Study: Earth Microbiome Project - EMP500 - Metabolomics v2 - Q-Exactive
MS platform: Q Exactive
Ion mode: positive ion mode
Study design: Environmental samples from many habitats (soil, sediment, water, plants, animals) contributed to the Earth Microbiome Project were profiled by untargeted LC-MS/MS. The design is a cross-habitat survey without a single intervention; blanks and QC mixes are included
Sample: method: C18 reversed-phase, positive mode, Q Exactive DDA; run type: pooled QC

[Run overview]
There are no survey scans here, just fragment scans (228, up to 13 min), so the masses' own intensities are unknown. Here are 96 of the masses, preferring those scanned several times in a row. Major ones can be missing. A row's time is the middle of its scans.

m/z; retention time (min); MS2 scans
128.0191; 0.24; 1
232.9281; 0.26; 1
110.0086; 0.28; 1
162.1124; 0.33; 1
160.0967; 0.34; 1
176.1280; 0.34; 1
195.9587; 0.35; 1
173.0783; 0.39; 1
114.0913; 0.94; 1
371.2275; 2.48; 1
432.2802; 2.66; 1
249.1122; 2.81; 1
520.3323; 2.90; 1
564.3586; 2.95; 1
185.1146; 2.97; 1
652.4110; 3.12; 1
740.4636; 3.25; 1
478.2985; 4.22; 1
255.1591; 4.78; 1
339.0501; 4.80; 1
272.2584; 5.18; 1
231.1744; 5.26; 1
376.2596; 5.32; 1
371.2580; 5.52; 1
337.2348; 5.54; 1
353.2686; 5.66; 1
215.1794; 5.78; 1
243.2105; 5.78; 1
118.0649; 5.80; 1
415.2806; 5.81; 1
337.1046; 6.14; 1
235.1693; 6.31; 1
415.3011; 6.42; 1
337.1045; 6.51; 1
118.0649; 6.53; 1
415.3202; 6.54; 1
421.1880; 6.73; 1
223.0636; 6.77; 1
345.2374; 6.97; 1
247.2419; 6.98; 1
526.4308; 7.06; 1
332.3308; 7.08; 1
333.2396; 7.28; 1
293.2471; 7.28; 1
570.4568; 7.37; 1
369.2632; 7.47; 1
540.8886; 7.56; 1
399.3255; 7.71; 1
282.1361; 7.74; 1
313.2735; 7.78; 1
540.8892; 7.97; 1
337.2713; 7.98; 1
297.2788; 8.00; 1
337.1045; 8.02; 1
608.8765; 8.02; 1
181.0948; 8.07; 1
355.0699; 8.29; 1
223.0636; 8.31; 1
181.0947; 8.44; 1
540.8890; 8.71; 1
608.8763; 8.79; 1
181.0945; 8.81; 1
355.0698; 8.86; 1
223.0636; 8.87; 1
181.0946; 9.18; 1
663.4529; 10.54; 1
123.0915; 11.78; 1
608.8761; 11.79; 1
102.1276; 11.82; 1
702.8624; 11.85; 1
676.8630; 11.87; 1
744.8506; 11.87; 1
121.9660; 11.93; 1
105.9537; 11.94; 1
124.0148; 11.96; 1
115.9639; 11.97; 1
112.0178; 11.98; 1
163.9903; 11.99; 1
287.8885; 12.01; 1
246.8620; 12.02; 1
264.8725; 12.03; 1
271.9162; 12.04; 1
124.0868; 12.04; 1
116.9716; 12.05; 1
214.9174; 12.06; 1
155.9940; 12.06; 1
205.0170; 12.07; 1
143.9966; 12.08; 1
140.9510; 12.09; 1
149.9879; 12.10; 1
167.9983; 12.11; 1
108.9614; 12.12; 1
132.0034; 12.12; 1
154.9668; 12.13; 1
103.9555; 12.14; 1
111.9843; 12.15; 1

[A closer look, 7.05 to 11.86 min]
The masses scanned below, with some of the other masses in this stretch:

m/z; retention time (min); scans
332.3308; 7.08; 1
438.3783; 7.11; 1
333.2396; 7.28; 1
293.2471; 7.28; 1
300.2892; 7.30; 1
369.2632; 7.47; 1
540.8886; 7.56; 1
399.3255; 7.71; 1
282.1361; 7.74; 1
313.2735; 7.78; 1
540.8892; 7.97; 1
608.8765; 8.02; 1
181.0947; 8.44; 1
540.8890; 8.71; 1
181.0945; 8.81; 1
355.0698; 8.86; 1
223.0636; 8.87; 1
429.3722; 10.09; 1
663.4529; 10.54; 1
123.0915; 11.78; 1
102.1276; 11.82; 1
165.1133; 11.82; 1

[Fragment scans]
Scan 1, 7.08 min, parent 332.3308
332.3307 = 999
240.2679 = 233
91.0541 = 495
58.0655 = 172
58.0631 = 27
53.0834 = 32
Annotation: Composition C23H42N+; not identified further. Confidence 1.00. Likely class: Benzene and substituted derivatives.
Peaks: 332.3307 C23H42N+ precursor; 240.2679 C16H34N+ loss of C7H8; 91.0541 C7H7+; 58.0655 C3H8N+

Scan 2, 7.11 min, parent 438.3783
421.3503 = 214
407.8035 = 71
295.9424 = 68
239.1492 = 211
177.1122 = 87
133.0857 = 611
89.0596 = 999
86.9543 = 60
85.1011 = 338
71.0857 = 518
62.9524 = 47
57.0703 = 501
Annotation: Ion C23H52NO6+, likely [M+NH4]+ of C23H48O6; structure open. Confidence 0.97. Likely class: Organooxygen compounds.
Peaks: 239.1492 C10H23O6+; 85.1011 C6H13+; 71.0857 C5H11+; 57.0703 C4H9+

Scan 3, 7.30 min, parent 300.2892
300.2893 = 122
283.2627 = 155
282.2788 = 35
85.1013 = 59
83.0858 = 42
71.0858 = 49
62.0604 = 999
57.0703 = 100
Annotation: C18H37NO2, seen as [M+H]+. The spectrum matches Palmitoylethanolamide, CCCCCCCCCCCCCCCC(=O)NCCO (MSI level 2). Shorthand NAE 16:0. Chain, branch and double-bond positions are not determined.
Peaks: 300.2893 C18H38NO2+ precursor; 283.2627 C18H35O2+ loss of NH3; 282.2788 C18H36NO+ loss of H2O; 85.1013 C6H13+; 83.0858 C6H11+; 71.0858 C5H11+; 62.0604 C2H8NO+; 57.0703 C4H9+

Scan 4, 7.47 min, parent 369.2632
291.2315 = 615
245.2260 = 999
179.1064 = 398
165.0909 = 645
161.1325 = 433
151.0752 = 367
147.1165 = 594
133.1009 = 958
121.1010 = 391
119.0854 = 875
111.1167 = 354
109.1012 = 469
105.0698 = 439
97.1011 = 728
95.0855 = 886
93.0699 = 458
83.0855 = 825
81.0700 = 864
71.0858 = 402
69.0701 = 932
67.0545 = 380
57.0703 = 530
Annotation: Level 3: related to the [M+H]+ ion of Rangiformic acid, CCCCCCCCCCCCCCC(C(=O)OC)C(CC(=O)O)C(=O)O, with -H2O (-18.0106 Da). Ion formula C21H37O5+. Suggests water lost: an anhydro form, or an in-source dehydration ion of the same compound.
Peaks: 291.2315 C19H31O2+ loss of C2H6O3; 245.2260 C18H29+; 179.1064 C11H15O2+; 165.0909 C10H13O2+; 161.1325 C12H17+; 151.0752 C9H11O2+; 147.1165 C11H15+; 133.1009 C10H13+; 121.1010 C9H13+; 119.0854 C9H11+; 111.1167 C8H15+; 109.1012 C8H13+; 105.0698 C8H9+; 97.1011 C7H13+; 95.0855 C7H11+; 93.0699 C7H9+; 83.0855 C6H11+; 81.0700 C6H9+; 71.0858 C5H11+; 69.0701 C5H9+; 67.0545 C5H7+; 57.0703 C4H9+

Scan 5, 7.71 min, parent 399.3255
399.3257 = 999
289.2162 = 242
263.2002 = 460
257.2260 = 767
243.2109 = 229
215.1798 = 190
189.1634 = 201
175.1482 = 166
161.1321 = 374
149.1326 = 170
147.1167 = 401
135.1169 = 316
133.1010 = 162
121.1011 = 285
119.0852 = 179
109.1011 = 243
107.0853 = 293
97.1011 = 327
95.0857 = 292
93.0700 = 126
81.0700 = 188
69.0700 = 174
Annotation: Ion C27H43O2+, likely [M+H-2H2O]+ of C27H46O4; structure open. Confidence 0.71. Likely class: Steroids and steroid derivatives.
Chance of each structure: 3beta,7beta-Dihydroxy-5beta-cholestan-26-oic acid, CC(CCCC(C)C1CCC2C3C(O)CC4CC(O)CCC4(C)C3CCC12C)C(=O)O as [M+H-2H2O]+, p=14%; 3-hydroxy-5-cholestenoic acid, CC(CCCC(C)C1CCC2C3CC=C4CC(O)CCC4(C)C3CCC12C)C(=O)O as [M+H-H2O]+, p=14%; other, p=72%
Peaks: 399.3257 C27H43O2+ precursor; 289.2162 C19H29O2+; 263.2002 C17H27O2+; 257.2260 C19H29+; 243.2109 C18H27+; 215.1798 C16H23+; 189.1634 C14H21+; 175.1482 C13H19+; 161.1321 C12H17+; 149.1326 C11H17+; 147.1167 C11H15+; 135.1169 C10H15+; 133.1010 C10H13+; 121.1011 C9H13+; 119.0852 C9H11+; 109.1011 C8H13+; 107.0853 C8H11+; 97.1011 C7H13+; 95.0857 C7H11+; 93.0700 C7H9+; 81.0700 C6H9+; 69.0700 C5H9+

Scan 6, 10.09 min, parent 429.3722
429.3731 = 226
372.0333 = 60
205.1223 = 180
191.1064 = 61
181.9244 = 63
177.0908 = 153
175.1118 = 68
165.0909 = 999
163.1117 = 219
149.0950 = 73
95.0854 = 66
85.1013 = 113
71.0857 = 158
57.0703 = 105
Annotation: Composition C29H49O2+; not identified further. Confidence 0.99. Likely class: Prenol lipids.
Peaks: 429.3731 C29H49O2+ precursor; 205.1223 C13H17O2+; 191.1064 C12H15O2+; 177.0908 C11H13O2+; 175.1118 C12H15O+; 165.0909 C10H13O2+; 163.1117 C11H15O+; 149.0950 C10H13O+; 95.0854 C7H11+; 85.1013 C6H13+; 71.0857 C5H11+; 57.0703 C4H9+

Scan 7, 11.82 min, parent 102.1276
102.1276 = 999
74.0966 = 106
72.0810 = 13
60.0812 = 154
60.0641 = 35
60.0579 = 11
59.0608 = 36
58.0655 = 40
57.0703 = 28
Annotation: Composition C6H16N+; not identified further. Confidence 1.00. Likely class: Organonitrogen compounds.
Peaks: 102.1276 C6H16N+ precursor; 74.0966 C4H12N+ loss of C2H4; 72.0810 C4H10N+ loss of C2H6; 60.0812 C3H10N+ loss of C3H6; 58.0655 C3H8N+ loss of C3H8; 57.0703 C4H9+ loss of C2H7N

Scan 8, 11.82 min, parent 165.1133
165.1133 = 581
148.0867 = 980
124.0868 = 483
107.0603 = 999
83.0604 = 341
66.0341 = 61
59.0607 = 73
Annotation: Composition C8H13N4+; not identified further. Confidence 1.00.
Peaks: 165.1133 C8H13N4+ precursor; 148.0867 C8H10N3+ loss of NH3; 124.0868 C6H10N3+ loss of C2H3N; 107.0603 C6H7N2+ loss of C2H6N2; 83.0604 C4H7N2+ loss of C4H6N2; 66.0341 C4H4N+ loss of C4H9N3; 59.0607 C2H7N2+

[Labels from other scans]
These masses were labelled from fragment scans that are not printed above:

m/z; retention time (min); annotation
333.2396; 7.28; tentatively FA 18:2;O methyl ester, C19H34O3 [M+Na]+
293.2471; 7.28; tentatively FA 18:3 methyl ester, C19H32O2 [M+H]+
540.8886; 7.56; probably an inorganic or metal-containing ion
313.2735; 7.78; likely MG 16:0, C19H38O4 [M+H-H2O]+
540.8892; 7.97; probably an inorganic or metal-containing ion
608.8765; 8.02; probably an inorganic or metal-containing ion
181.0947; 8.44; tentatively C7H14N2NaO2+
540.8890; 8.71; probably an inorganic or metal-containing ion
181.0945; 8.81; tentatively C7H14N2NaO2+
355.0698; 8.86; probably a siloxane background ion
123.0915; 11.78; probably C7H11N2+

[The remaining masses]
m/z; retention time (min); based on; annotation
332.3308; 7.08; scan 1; C23H42N+
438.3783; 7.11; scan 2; probably C23H48O6 [M+NH4]+
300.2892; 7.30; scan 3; putatively Palmitoylethanolamide or an isomer, C18H37NO2 [M+H]+
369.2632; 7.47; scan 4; C21H37O5+
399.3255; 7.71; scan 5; probably C27H46O4 [M+H-2H2O]+
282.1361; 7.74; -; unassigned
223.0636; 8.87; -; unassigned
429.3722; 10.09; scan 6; C29H49O2+
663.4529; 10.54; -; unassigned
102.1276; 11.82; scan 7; C6H16N+
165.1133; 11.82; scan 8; C8H13N4+